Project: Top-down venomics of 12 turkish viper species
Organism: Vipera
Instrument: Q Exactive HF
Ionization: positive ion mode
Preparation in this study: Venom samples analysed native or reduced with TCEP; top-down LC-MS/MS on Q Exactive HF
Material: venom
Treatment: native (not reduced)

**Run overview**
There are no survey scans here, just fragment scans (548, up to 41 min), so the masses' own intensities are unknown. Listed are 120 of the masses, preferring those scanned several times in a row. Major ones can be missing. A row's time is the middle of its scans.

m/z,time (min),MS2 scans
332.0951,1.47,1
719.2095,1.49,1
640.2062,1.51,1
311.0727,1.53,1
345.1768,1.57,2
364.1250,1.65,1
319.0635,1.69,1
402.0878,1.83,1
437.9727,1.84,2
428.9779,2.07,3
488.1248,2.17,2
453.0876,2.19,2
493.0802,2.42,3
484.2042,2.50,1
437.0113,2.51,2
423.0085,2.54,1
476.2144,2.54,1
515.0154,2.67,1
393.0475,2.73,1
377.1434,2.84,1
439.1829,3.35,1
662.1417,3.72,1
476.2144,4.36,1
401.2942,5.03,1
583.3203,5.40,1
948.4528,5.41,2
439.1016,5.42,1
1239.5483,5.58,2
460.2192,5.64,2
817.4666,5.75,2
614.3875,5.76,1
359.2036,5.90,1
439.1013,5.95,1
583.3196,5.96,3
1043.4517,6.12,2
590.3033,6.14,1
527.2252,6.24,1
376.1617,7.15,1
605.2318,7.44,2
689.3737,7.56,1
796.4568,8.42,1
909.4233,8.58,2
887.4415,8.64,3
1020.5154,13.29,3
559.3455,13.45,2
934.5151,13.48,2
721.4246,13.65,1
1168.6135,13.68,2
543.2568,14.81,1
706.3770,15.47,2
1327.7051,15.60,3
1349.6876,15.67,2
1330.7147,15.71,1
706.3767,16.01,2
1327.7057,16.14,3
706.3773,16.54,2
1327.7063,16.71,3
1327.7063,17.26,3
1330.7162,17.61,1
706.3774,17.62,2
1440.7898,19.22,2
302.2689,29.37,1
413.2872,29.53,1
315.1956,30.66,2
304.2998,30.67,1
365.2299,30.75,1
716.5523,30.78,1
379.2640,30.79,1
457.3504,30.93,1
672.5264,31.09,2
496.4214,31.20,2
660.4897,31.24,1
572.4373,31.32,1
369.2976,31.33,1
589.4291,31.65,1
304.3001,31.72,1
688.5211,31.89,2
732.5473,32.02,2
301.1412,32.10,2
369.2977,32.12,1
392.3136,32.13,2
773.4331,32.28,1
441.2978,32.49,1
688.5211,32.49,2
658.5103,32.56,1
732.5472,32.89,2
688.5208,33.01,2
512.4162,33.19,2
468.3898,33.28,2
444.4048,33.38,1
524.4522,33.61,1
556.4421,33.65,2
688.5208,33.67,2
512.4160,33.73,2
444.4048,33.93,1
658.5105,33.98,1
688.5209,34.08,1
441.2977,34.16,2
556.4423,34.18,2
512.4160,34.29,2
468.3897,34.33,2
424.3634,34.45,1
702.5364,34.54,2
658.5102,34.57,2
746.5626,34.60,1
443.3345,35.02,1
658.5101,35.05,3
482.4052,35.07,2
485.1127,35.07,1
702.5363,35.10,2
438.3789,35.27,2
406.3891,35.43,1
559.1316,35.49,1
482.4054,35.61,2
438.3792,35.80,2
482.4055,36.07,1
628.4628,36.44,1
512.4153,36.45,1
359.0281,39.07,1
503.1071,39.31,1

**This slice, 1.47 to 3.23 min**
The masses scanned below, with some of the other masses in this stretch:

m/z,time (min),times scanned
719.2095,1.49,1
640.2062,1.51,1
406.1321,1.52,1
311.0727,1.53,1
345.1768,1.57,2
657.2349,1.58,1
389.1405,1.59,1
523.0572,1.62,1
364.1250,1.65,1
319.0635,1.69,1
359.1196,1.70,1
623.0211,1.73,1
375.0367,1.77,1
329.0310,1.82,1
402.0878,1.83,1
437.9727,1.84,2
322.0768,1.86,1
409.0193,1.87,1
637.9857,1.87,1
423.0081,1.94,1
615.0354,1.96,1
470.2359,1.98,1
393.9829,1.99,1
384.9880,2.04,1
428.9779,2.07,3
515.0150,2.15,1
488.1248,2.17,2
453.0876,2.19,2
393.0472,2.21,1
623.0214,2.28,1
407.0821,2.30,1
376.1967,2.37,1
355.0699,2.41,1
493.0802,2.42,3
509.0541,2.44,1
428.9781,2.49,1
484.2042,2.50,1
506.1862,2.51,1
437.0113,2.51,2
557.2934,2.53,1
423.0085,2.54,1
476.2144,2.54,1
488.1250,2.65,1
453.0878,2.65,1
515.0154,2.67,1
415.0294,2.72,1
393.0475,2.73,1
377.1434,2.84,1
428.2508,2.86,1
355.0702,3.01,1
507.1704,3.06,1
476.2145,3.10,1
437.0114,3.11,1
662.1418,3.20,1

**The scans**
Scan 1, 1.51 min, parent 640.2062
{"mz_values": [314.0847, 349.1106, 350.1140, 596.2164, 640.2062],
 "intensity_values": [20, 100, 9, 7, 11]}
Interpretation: [M+Na]+ of C23H39NO18; a weak lead is CC(=O)NC1C(O)CC(OC2C(O)C(CO)OC(OC3C(CO)OCC(O)C3O)C2O)(C(=O)O)OC1C(O)C(O)CO or something close to it. (p = 0.53). Likely class: Organooxygen compounds.
Peaks:
  314.0847 C11H17NNaO8+
  349.1106 C12H22NaO10+
  596.2164 C22H39NNaO16+ (loss of CO2)
  640.2062 C23H39NNaO18+ (precursor)
Ranked candidates for C23H39NO18 [M+Na]+:
  CC(=O)NC1C(O)CC(OC2C(O)C(CO)OC(OC3C(CO)OCC(O)C3O)C2O)(C(=O)O)OC1C(O)C(O)CO: 19%
  CC(=O)NC1C(O)CC(OC2C(O)C(CO)OC(OC3C(O)CC(O)OC3CO)C2O)(C(=O)O)OC1C(O)C(O)CO: 11%
  CC(=O)NC1C(O)CC(OC2C(O)C(CO)OC(OC(C(C)O)C(O)C(O)C=O)C2O)(C(=O)O)OC1C(O)C(O)CO (in silico): 6%
  other: 64%

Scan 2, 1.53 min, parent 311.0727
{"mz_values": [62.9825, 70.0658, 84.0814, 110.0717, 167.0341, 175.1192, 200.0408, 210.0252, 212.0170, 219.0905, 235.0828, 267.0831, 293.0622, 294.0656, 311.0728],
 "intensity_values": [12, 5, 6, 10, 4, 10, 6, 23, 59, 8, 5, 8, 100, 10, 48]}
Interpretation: Ranked ion formulas (unconfirmed): C9H15N2O10+ 0.44. Precursor loses H2O to 293.0622. Fragments with one fitting formula: 110.0717 C5H8N3+, 84.0814 C5H10N+, 70.0658 C4H8N+.

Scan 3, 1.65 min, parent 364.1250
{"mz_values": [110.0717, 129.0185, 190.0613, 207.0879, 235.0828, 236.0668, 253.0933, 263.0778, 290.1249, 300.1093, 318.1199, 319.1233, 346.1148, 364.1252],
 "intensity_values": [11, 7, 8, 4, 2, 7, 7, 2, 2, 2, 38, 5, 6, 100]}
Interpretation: The ion is C15H18N5O6+. Another ion of the same compound would help confirm this. (p = 0.94).
Peaks:
  110.0717 C5H8N3+
  129.0185 C5H5O4+
  190.0613 C9H8N3O2+
  235.0828 C10H11N4O3+
  236.0668 C10H10N3O4+
  253.0933 C10H13N4O4+
  263.0778 C11H11N4O4+
  290.1249 C13H16N5O3+ (loss of C2H2O3)
  300.1093 C14H14N5O3+ (loss of CH2O2 + H2O)
  318.1199 C14H16N5O4+ (loss of CH2O2)
  346.1148 C15H16N5O5+ (loss of H2O)
  364.1252 C15H18N5O6+ (precursor)

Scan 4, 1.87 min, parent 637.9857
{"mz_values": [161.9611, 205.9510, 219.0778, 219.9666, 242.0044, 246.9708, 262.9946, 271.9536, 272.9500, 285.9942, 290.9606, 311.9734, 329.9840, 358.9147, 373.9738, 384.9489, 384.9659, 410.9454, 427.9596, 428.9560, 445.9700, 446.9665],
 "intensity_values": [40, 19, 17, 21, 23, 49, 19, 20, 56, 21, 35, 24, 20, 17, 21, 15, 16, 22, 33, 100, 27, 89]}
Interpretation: Reads as inorganic or metal-containing ion. (p = 0.80)

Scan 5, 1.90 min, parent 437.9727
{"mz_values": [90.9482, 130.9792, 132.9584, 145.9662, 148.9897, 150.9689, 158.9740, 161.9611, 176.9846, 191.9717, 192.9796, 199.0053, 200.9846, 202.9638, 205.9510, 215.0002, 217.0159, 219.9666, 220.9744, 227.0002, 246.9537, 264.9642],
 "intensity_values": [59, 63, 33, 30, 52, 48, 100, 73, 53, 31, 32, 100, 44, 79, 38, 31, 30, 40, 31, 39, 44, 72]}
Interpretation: Reads as inorganic or metal-containing ion. (p = 0.80)

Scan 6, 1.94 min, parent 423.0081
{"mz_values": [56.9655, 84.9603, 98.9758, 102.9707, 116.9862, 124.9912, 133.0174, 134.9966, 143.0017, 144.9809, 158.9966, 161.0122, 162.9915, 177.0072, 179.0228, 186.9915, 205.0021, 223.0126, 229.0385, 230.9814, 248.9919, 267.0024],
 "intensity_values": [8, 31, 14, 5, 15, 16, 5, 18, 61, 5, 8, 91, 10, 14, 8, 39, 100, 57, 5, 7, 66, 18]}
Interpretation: Reads as metal adduct ion. (p = 0.62)

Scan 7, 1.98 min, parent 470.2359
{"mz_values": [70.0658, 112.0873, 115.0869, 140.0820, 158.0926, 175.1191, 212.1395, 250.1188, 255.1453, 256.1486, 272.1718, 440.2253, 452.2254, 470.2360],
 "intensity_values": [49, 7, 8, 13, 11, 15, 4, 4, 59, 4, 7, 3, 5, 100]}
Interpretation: C19H32N7O7+; most likely C19H31N7O7 as [M+H]+. No structure assigned. (p = 0.87).
Peaks:
  70.0658 C4H8N+
  112.0873 C5H10N3+
  115.0869 C5H11N2O+
  140.0820 C6H10N3O+
  158.0926 C6H12N3O2+
  175.1191 C6H15N4O2+
  212.1395 C10H18N3O2+
  250.1188 C12H16N3O3+
  272.1718 C11H22N5O3+
  440.2253 C18H30N7O6+ (loss of CH2O)
  452.2254 C19H30N7O6+ (loss of H2O)
  470.2360 C19H32N7O7+ (precursor)

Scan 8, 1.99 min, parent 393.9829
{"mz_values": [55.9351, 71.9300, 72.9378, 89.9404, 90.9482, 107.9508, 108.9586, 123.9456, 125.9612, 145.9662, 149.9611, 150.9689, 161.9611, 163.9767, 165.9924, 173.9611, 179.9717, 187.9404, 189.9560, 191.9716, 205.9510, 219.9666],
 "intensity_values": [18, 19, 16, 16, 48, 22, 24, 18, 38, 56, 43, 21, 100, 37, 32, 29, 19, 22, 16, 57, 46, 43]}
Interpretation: Reads as inorganic or metal-containing ion. (p = 0.80)

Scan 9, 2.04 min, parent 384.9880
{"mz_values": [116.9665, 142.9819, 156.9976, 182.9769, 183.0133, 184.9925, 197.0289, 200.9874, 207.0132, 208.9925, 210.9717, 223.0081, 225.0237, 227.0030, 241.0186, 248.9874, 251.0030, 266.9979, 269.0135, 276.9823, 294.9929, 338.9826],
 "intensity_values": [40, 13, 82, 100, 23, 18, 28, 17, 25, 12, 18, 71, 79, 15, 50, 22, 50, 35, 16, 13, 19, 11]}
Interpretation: Ranked ion formulas (unconfirmed): C14H11O9P2+ 0.43. Precursor loses CH2O2 to 338.9826.

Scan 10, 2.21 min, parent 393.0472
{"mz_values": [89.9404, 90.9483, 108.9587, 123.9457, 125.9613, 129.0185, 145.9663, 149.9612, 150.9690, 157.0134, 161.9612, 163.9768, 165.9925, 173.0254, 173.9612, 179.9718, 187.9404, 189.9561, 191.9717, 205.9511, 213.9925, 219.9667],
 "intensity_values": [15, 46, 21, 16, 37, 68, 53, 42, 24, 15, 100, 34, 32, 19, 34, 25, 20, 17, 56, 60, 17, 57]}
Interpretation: Reads as inorganic or metal-containing ion. (p = 0.80)

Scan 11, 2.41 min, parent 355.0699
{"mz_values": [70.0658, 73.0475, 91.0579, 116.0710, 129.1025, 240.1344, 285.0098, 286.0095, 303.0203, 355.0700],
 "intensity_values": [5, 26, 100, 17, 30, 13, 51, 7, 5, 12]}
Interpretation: Reads as siloxane background ion. (p = 0.95)

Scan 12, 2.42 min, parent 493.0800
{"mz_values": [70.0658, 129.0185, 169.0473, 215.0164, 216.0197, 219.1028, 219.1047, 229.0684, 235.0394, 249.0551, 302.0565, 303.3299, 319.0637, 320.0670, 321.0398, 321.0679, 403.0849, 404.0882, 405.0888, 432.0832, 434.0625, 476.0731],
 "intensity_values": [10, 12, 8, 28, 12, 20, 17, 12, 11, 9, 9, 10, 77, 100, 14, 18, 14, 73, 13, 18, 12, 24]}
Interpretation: The ion is C16H22NaO16+. A better scan would help confirm this.

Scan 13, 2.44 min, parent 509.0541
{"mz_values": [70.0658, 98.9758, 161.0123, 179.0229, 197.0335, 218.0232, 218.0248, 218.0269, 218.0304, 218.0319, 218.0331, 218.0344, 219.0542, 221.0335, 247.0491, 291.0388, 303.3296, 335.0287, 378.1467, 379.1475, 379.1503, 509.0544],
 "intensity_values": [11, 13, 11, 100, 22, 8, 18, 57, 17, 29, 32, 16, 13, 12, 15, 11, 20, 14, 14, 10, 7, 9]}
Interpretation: Fragments with one fitting formula: 70.0658 C4H8N+.

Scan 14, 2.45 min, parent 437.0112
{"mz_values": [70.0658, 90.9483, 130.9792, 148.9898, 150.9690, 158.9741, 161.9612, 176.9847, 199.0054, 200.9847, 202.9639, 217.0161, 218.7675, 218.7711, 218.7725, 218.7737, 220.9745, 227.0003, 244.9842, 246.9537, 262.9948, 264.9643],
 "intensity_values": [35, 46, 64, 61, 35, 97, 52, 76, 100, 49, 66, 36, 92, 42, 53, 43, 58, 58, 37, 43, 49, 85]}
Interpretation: Reads as inorganic or metal-containing ion. (p = 0.65)

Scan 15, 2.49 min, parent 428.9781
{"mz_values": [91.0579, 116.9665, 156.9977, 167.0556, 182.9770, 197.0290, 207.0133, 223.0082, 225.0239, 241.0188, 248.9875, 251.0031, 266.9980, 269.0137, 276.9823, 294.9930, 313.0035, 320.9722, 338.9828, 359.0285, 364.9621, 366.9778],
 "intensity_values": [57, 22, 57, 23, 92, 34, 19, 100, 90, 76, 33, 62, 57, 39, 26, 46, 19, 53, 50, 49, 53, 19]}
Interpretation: Precursor loses CH2O2 + H2O to 364.9621.

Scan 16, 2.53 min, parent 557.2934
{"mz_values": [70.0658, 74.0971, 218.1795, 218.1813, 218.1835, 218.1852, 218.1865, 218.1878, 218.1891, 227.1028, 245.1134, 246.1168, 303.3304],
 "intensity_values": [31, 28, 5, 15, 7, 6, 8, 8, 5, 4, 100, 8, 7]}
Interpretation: Fragments with one fitting formula: 74.0971 C4H12N+, 70.0658 C4H8N+.

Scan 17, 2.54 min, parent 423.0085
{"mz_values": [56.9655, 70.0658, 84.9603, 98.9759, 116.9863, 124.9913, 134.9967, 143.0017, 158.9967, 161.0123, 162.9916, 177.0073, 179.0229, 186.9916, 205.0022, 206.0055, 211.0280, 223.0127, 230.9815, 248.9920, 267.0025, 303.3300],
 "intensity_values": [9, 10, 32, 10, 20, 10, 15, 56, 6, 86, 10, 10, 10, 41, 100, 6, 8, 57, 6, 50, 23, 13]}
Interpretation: Reads as metal adduct ion. (p = 0.62)

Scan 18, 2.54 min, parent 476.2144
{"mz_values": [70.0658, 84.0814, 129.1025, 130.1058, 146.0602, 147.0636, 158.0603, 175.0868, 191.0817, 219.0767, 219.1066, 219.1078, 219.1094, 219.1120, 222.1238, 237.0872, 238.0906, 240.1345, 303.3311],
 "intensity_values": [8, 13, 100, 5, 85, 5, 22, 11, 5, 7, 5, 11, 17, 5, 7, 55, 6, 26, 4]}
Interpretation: C22H30N5O7+; most likely C22H29N5O7 as [M+H]+. No structure assigned. (p = 0.74).
Peaks:
  70.0658 C4H8N+
  84.0814 C5H10N+
  129.1025 C6H13N2O+
  146.0602 C9H8NO+
  158.0603 C10H8NO+
  175.0868 C10H11N2O+
  191.0817 C10H11N2O2+
  219.0767 C11H11N2O3+
  219.1094 C7H15N4O4+
  222.1238 C11H16N3O2+
  237.0872 C11H13N2O4+
  240.1345 C11H18N3O3+
Ranked candidates for C22H29N5O7 [M+H]+:
  NCCCCC(NC(=O)C1CCC(=O)N1)C(=O)NC(CC1(O)C(=O)Nc2ccccc21)C(=O)O (in silico): 19%
  other: 81%

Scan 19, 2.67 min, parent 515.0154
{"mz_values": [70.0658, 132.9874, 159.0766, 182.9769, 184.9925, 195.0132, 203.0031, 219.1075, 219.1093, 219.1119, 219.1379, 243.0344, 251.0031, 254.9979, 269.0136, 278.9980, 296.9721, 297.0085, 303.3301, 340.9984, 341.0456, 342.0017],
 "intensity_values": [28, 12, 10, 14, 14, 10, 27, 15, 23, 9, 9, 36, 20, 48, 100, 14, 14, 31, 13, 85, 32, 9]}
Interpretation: Fragments with one fitting formula: 159.0766 C6H11N2O3+, 70.0658 C4H8N+.

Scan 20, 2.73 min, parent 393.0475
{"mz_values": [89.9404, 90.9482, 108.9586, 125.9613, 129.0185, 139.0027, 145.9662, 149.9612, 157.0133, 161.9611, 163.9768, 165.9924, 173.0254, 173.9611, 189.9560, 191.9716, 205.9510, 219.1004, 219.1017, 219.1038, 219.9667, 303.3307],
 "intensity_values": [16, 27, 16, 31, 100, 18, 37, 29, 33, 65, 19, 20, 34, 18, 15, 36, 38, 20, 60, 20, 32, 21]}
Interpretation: Reads as inorganic or metal-containing ion. (p = 0.80)

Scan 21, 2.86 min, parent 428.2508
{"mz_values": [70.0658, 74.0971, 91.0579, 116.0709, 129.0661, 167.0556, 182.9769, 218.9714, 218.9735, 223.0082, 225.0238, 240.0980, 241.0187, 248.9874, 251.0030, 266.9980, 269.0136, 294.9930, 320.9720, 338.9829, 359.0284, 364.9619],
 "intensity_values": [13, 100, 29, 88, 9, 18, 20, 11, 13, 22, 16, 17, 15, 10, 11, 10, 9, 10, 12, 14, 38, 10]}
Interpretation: Fragments with one fitting formula: 129.0661 C5H9N2O2+, 116.0709 C5H10NO2+, 74.0971 C4H12N+, 70.0658 C4H8N+.

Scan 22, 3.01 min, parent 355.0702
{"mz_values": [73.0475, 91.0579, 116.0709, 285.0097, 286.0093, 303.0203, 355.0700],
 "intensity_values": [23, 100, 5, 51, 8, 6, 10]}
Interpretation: Reads as siloxane background ion. (p = 0.95)

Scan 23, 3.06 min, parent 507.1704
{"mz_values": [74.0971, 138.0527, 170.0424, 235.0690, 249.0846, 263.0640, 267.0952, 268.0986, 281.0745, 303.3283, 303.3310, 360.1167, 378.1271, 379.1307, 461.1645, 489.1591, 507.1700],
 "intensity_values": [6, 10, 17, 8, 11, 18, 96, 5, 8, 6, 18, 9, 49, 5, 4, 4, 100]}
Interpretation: Ranked ion formulas (unconfirmed): C20H28N4NaO10+ 0.09. Fragments with one fitting formula: 74.0971 C4H12N+.

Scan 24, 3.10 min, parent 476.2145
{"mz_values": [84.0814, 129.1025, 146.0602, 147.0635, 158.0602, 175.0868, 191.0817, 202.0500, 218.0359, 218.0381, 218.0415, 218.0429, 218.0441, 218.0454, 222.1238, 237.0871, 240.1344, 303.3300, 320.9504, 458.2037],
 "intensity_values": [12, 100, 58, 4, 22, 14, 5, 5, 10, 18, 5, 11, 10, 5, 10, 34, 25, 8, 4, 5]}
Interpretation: C22H30N5O7+; most likely C22H29N5O7 as [M+H]+. No structure assigned. (p = 0.73).
Peaks:
  84.0814 C5H10N+
  129.1025 C6H13N2O+
  146.0602 C9H8NO+
  158.0602 C10H8NO+
  175.0868 C10H11N2O+
  191.0817 C10H11N2O2+
  202.0500 C11H8NO3+
  218.0415 C6H8N3O6+
  218.0429 C8H10O7+•
  218.0441 C9H6N4O3+•
  218.0454 C11H8NO4+
  222.1238 C11H16N3O2+
  237.0871 C11H13N2O4+
  240.1344 C11H18N3O3+
  458.2037 C22H28N5O6+ (loss of H2O)
Ranked candidates for C22H29N5O7 [M+H]+:
  NCCCCC(NC(=O)C1CCC(=O)N1)C(=O)NC(CC1(O)C(=O)Nc2ccccc21)C(=O)O (in silico): 19%
  other: 81%

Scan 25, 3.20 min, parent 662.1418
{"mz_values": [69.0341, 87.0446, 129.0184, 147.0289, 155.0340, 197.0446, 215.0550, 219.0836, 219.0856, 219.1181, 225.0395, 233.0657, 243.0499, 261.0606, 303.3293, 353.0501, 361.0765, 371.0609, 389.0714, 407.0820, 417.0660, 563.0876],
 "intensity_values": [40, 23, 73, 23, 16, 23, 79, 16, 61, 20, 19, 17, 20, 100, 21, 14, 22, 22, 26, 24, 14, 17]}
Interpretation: C22H32NO22+; most likely C22H28O22 as [M+NH4]+. No structure assigned. (p = 0.79). Likely class: Carboxylic acids and derivatives.
Peaks:
  69.0341 C4H5O+
  87.0446 C4H7O2+
  129.0184 C5H5O4+
  147.0289 C5H7O5+
  155.0340 C7H7O4+
  197.0446 C9H9O5+
  215.0550 C9H11O6+
  219.1181 C17H15+
  225.0395 C10H9O6+
  233.0657 C9H13O7+
  243.0499 C10H11O7+
  261.0606 C10H13O8+
  361.0765 C14H17O11+
  371.0609 C15H15O11+
  389.0714 C15H17O12+
  407.0820 C15H19O13+
Ranked candidates for C22H28O22 [M+NH4]+:
  O=C(O)CC(O)(CC(=O)OCC(O)C(COC(=O)CC(O)(CC(=O)O)C(=O)O)OC(=O)CC(O)(CC(=O)O)C(=O)O)C(=O)O (in silico): 12%
  O=C(O)CC(O)(CC(=O)OCC(OC(=O)CC(O)(CC(=O)O)C(=O)O)C(CO)OC(=O)CC(O)(CC(=O)O)C(=O)O)C(=O)O (in silico): 3%
  other: 85%

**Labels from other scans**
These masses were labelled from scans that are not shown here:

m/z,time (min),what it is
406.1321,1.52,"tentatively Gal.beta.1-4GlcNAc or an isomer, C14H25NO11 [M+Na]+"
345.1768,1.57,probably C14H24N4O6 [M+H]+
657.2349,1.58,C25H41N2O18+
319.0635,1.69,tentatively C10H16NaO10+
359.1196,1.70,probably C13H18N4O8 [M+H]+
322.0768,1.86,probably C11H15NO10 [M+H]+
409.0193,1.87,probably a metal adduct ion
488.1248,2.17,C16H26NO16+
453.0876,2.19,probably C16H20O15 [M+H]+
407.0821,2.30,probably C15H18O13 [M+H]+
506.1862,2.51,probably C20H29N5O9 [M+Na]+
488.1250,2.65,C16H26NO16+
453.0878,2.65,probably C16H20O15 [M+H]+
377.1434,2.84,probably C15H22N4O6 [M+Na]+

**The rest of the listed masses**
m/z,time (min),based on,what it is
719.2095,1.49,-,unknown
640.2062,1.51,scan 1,"tentatively CC(=O)NC1C(O)CC(OC2C(O)C(CO)OC(OC3C(CO)OCC(O)C3O)C2O)(C(=O)O)OC1C(O)C(O)CO or an isomer, C23H39NO18 [M+Na]+"
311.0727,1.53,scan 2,unknown
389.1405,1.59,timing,probably [M+2Na-H]+ of the molecule that gives 345.1768 (C14H24N4O6)
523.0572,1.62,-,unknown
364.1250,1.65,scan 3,probably C15H18N5O6+
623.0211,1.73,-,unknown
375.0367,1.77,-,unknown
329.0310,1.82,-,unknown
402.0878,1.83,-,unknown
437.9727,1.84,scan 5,probably an inorganic or metal-containing ion
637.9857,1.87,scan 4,probably an inorganic or metal-containing ion
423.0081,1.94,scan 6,probably a metal adduct ion
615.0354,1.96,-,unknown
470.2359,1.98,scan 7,probably C19H31N7O7 [M+H]+
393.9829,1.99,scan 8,probably an inorganic or metal-containing ion
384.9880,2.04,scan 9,unknown
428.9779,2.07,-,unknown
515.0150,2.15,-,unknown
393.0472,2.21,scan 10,probably an inorganic or metal-containing ion
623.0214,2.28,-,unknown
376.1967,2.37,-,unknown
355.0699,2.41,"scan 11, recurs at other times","probably a siloxane background ion (perhaps background, or a peak's tail)"
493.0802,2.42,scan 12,probably C16H22NaO16+
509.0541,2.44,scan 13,unknown
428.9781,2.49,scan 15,unknown
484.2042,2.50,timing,probably [M+H]+ of the molecule that gives 506.1862 (C20H29N5O9)
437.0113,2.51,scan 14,probably an inorganic or metal-containing ion
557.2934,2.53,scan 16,unknown
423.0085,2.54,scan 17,probably a metal adduct ion
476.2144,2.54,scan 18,probably C22H29N5O7 [M+H]+
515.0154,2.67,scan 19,unknown
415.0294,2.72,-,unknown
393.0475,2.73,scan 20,probably an inorganic or metal-containing ion
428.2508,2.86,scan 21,unknown
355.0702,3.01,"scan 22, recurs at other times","probably a siloxane background ion (perhaps background, or a peak's tail)"
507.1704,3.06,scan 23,unknown
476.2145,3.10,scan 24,probably C22H29N5O7 [M+H]+
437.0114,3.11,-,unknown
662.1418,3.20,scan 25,probably C22H28O22 [M+NH4]+

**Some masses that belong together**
- At 1.57 min, 2 masses probably come from one molecule, C14H24N4O6: 345.1768 [M+H]+ and 389.1405 [M+2Na-H]+.
- At 2.51 min, 2 masses probably come from one molecule, C20H29N5O9: 506.1862 [M+Na]+ and 484.2042 [M+H]+.